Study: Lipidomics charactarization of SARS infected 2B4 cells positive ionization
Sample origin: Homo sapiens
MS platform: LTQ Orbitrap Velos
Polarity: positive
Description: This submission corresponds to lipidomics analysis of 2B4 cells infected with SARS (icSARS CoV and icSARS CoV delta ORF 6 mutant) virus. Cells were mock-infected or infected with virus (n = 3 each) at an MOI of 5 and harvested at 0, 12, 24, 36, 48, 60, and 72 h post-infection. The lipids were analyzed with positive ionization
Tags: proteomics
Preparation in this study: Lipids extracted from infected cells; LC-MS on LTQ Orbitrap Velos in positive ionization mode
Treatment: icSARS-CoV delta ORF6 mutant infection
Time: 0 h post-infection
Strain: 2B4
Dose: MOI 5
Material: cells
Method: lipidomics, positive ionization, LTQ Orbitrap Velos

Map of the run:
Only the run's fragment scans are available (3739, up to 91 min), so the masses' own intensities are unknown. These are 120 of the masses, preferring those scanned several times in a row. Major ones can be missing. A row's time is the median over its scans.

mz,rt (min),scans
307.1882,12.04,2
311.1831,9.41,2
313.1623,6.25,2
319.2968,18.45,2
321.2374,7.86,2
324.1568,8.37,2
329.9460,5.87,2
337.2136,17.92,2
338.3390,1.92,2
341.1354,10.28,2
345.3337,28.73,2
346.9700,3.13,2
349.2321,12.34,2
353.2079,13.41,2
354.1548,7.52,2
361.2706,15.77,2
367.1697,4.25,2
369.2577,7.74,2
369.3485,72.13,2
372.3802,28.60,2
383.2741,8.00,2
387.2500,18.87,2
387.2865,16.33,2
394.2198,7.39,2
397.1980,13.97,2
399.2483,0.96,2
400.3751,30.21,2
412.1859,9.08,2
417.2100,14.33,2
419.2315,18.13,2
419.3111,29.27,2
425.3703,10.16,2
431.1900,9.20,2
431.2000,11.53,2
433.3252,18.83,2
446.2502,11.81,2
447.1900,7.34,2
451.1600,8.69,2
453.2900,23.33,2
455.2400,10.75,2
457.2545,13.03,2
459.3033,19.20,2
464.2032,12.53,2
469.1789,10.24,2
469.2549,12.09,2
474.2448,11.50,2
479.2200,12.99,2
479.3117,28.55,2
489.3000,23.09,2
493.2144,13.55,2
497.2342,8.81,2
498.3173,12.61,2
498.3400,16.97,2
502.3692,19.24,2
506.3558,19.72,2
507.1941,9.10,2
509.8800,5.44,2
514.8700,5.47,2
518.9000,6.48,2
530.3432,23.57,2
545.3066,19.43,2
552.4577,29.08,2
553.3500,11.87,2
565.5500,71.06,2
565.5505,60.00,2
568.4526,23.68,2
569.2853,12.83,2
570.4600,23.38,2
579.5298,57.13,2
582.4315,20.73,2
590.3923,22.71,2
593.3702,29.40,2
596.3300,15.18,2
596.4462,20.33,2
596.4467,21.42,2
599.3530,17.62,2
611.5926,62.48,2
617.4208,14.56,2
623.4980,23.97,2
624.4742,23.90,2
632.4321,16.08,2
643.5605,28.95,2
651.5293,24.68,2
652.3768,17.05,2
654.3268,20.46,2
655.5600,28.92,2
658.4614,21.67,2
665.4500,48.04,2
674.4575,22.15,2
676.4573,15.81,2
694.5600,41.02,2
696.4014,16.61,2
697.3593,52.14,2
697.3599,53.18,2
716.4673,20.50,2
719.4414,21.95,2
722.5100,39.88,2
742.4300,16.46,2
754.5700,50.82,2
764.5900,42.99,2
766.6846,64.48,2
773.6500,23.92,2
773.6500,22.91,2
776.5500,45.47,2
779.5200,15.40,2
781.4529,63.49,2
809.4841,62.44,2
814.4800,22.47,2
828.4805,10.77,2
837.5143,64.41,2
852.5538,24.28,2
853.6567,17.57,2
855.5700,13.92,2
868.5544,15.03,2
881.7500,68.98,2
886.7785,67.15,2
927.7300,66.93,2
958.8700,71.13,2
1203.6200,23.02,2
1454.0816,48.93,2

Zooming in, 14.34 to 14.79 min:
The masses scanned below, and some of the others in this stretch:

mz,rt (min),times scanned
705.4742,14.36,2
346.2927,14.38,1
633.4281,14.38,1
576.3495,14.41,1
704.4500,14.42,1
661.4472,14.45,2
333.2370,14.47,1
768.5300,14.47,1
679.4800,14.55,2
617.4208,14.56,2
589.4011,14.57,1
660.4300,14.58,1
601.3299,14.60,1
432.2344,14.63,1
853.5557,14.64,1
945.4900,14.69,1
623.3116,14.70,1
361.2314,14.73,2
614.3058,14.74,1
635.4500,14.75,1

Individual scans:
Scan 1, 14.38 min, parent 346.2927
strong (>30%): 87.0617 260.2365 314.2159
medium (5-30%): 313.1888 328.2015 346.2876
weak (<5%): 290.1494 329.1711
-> Ion formula probably C19H40NO4+. This scan alone may not settle the call. Much of the strong signal is not assigned to this ion.

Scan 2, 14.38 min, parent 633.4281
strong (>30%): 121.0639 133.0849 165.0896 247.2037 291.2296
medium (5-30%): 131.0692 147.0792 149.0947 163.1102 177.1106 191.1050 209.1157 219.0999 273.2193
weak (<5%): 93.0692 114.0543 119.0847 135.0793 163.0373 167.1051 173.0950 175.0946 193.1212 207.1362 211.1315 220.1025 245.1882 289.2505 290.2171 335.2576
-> Ion formula probably C32H61N2O10+.
Annotated peaks:
  121.0639 C8H9O+
  131.0692 C6H11O3+
  133.0849 C6H13O3+
  135.0793 C9H11O+
  147.0792 C10H11O+
  149.0947 C10H13O+
  163.1102 C11H15O+
  165.0896 C10H13O2+
  167.1051 C10H15O2+
  177.1106 C8H17O4+
  191.1050 C12H15O2+
  209.1157 C12H17O3+
  219.0999 C13H15O3+
  247.2037 C17H27O+
  273.2193 C19H29O+
  291.2296 C19H31O2+
Candidates for C32H57NO10 [M+NH4]+, with the chance of each:
  CCCCCCCCCc1ccc(OCCOCCOCCOCCOCCOCCOCCOCCOC(N)=O)cc1 (in silico) 0.18
  other 0.82

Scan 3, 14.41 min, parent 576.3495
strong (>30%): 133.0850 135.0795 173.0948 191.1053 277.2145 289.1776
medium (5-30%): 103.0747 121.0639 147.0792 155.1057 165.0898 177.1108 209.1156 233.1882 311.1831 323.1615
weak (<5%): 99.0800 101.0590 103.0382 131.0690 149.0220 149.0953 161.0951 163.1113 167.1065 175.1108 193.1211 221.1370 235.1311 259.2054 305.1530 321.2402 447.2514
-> Candidate ion formulas, none certain: C32H50NO8+ 0.56. The first would be C32H46O8 as [M+NH4]+. Assuming C32H50NO8+: peaks explained: 311.1831 C17H27O5+, 289.1776 C18H25O3+, 277.2145 C18H29O2+, 233.1882 C16H25O+, 209.1156 C12H17O3+, 191.1053 C12H15O2+, 175.1108 C12H15O+, 173.0948 C12H13O+, 165.0898 C10H13O2+, 161.0951 C11H13O+, 155.1057 C9H15O2+, 149.0953 C10H13O+, 147.0792 C10H11O+, 135.0795 C9H11O+, 121.0639 C8H9O+, 103.0747 C5H11O2+.

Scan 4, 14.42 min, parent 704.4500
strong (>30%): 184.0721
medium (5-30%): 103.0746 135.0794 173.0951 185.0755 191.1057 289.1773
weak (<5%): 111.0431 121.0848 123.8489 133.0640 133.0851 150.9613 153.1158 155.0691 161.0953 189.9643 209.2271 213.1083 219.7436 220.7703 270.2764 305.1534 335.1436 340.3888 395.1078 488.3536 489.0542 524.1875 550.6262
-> Fragments with one fitting formula: 135.0794 C9H11O+, 103.0746 C5H11O2+.

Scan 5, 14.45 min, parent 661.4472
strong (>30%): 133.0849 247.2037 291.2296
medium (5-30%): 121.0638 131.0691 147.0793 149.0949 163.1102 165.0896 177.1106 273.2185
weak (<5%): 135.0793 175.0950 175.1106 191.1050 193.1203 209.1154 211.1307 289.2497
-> Tentatively CCCCCCCCCc1ccc(OCCOCCOCCOCCOCCOCCOCCOCCOCCOCCO)cc1 or a related isomer (C35H64O11, [M+H]+).
Annotated peaks:
  121.0638 C8H9O+
  131.0691 C6H11O3+
  133.0849 C6H13O3+
  147.0793 C10H11O+
  149.0949 C10H13O+
  163.1102 C11H15O+
  165.0896 C10H13O2+
  175.0950 C8H15O4+
  177.1106 C8H17O4+
  209.1154 C12H17O3+
  247.2037 C17H27O+
  273.2185 C19H29O+
  291.2296 C19H31O2+
Candidates for C35H64O11 [M+H]+, with the chance of each:
  CCCCCCCCCc1ccc(OCCOCCOCCOCCOCCOCCOCCOCCOCCOCCO)cc1 0.41
  CCCCCCCCCc1ccccc1OCCOCCOCCOCCOCCOCCOCCOCCOCCOCCO 0.04
  other 0.55

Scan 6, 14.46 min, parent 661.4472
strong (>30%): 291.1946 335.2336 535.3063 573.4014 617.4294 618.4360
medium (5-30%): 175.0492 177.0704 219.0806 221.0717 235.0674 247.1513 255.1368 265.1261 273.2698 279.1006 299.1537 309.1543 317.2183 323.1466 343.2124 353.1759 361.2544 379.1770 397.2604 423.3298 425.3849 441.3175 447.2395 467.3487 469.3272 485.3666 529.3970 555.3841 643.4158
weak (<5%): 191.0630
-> Ion formula probably C35H65O11+. This scan alone may not settle the call.

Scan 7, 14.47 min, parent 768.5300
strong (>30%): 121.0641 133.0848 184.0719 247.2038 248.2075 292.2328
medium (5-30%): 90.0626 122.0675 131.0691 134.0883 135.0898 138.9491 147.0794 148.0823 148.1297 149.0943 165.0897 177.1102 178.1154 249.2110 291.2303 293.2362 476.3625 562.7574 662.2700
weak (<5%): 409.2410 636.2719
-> Fragments with one fitting formula: 133.0848 C6H13O3+, 131.0691 C6H11O3+, 121.0641 C8H9O+.

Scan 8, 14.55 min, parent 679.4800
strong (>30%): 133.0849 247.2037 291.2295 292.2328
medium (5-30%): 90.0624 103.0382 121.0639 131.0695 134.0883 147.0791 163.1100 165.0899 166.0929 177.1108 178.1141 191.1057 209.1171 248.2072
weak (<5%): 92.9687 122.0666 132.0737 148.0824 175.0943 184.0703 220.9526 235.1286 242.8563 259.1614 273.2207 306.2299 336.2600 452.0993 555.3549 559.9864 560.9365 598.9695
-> Fragments with one fitting formula: 133.0849 C6H13O3+, 131.0695 C6H11O3+, 121.0639 C8H9O+, 103.0382 C4H7O3+.

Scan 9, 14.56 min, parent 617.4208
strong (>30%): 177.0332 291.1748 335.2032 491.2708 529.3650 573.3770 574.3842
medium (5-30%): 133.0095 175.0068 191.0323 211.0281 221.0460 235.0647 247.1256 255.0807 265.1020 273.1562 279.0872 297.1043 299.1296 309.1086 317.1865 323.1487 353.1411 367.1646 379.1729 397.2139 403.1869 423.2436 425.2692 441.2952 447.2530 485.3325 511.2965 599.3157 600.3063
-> Composition C33H61O10+; not identified further. This scan alone may not settle the call. Much of the strong signal is not assigned to this ion.

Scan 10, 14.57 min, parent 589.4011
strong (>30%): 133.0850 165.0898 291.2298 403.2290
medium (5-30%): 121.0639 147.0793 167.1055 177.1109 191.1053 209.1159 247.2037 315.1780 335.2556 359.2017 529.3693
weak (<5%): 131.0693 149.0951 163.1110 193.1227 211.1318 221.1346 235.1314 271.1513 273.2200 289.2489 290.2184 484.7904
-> Ion C30H57N2O9+, likely [M+NH4]+ of C30H53NO9; structure open.
Annotated peaks:
  121.0639 C8H9O+
  133.0850 C6H13O3+
  147.0793 C10H11O+
  165.0898 C10H13O2+
  167.1055 C10H15O2+
  177.1109 C8H17O4+
  191.1053 C12H15O2+
  209.1159 C12H17O3+
  211.1318 C12H19O3+
  247.2037 C17H27O+
  273.2200 C19H29O+
  291.2298 C19H31O2+
  315.1780 C16H27O6+
  335.2556 C21H35O3+
  403.2290 C20H35O8+ loss of C10H22N2O
  529.3693 C29H53O8+ loss of CH4N2O
Candidates for C30H53NO9 [M+NH4]+, with the chance of each:
  CCCCCCCCCc1ccc(OCCOCCOCCOCCOCCOCCOCCOC(N)=O)cc1 (in silico) 0.11
  other 0.89

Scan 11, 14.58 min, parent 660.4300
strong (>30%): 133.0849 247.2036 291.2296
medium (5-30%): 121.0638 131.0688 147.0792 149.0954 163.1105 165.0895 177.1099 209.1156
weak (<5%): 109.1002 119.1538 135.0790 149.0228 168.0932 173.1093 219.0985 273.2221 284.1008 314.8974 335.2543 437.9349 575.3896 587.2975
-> Fragments with one fitting formula: 163.1105 C11H15O+, 149.0954 C10H13O+, 133.0849 C6H13O3+, 121.0638 C8H9O+.

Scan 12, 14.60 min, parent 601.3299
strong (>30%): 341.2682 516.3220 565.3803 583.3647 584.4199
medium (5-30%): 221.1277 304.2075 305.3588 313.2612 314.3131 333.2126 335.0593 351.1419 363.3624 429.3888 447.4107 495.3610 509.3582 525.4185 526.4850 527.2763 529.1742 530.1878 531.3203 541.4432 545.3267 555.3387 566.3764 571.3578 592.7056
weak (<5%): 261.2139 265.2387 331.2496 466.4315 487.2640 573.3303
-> Ion formula probably C27H54O12P+. This scan alone may not settle the call. Much of the strong signal is not assigned to this ion.

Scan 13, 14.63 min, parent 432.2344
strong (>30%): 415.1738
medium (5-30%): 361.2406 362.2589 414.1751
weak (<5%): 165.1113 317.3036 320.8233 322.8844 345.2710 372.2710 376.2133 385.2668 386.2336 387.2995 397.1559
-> Ion formula probably C24H34NO6+. This scan alone may not settle the call. Much of the strong signal is not assigned to this ion.

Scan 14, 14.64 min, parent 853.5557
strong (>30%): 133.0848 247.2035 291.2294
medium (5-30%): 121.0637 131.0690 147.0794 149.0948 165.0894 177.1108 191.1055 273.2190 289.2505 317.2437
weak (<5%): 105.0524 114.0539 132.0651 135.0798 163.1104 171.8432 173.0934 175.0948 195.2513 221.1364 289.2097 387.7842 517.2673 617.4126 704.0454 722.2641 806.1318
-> Fragments with one fitting formula: 149.0948 C10H13O+, 133.0848 C6H13O3+, 131.0690 C6H11O3+, 121.0637 C8H9O+.

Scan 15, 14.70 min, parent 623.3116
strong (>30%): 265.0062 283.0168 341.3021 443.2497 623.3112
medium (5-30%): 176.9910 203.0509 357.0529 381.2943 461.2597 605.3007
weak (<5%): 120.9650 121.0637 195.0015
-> Probably LPI 18:0, C27H53O12P, as [M+Na]+.
Annotated peaks:
  121.0637 C8H9O+
  176.9910 C3H7NaO5P+
  203.0509 C6H12NaO6+
  265.0062 C6H11NaO8P+
  283.0168 C6H13NaO9P+
  341.3021 C21H41O3+
  357.0529 C9H19NaO11P+
  381.2943 C21H42NaO4+
  443.2497 C21H41NaO6P+ loss of C6H12O6
  461.2597 C21H43NaO7P+ loss of C6H10O5
  605.3007 C27H51NaO11P+ loss of H2O
  623.3112 C27H53NaO12P+ (precursor)

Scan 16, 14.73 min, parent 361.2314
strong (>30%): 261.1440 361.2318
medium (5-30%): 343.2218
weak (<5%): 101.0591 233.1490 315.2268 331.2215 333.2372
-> Candidate ion formulas, none certain: C20H34NaO4+ 0.34. Precursor loses H2O to 343.2218.

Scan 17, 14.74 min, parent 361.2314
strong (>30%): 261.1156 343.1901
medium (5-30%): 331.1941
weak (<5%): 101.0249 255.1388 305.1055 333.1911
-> Ion formula probably C20H34NaO4+. Another ion of the same compound would help confirm this. Much of the strong signal is not assigned to this ion.

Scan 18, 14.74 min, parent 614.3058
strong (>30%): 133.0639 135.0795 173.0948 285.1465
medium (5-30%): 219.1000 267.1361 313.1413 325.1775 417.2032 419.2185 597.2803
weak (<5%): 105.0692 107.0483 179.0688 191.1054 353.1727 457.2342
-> Tentatively CC(C)(c1ccc(OCC(O)COc2ccc(Cc3ccc(OCC4CO4)cc3)cc2)cc1)c1ccc(OCC2CO2)cc1 or a related isomer (C37H40O7, [M+NH4]+).
Annotated peaks:
  133.0639 C9H9O+
  135.0795 C9H11O+
  173.0948 C12H13O+
  191.1054 C12H15O2+
  219.1000 C13H15O3+
  267.1361 C18H19O2+
  285.1465 C18H21O3+
  313.1413 C19H21O4+
  325.1775 C21H25O3+
  417.2032 C27H29O4+ loss of C10H15NO3
  419.2185 C27H31O4+ loss of C10H13NO3
  457.2342 C30H33O4+ loss of C7H11NO3
  597.2803 C37H41O7+ loss of NH3

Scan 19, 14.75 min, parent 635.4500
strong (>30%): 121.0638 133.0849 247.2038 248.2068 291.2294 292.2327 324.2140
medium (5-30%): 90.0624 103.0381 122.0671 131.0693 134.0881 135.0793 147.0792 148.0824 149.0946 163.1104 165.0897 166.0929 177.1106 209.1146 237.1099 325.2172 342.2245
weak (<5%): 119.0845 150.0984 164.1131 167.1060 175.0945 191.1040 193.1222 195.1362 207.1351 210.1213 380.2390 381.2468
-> Fragments with one fitting formula: 163.1104 C11H15O+, 135.0793 C9H11O+, 133.0849 C6H13O3+, 131.0693 C6H11O3+, 121.0638 C8H9O+, 103.0381 C4H7O3+.

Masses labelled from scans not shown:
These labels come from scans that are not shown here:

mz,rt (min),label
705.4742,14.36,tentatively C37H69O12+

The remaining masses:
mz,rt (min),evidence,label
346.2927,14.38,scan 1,tentatively C19H40NO4+ (the spectrum may be mixed)
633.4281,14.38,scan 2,tentatively C32H61N2O10+
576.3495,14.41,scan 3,unassigned
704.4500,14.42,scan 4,unassigned
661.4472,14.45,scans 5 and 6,"tentatively CCCCCCCCCc1ccc(OCCOCCOCCOCCOCCOCCOCCOCCOCCOCCO)cc1 or an isomer, C35H64O11 [M+H]+, usually a lab contaminant"
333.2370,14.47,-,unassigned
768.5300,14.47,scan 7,unassigned
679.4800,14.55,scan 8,unassigned
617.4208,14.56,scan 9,probably C33H61O10+ (the spectrum may be mixed)
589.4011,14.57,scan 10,probably C30H53NO9 [M+NH4]+
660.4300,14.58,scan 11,unassigned
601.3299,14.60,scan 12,tentatively C27H54O12P+ (the spectrum may be mixed)
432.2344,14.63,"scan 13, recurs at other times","tentatively C24H34NO6+ (the spectrum may be mixed) (perhaps background, or a peak's tail)"
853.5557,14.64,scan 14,unassigned
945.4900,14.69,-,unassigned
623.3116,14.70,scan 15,"likely LPI 18:0, C27H53O12P [M+Na]+"
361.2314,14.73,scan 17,tentatively C20H34NaO4+ (the spectrum may be mixed)
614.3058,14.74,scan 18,"tentatively CC(C)(c1ccc(OCC(O)COc2ccc(Cc3ccc(OCC4CO4)cc3)cc2)cc1)c1ccc(OCC2CO2)cc1 or an isomer, C37H40O7 [M+NH4]+"
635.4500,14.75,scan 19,unassigned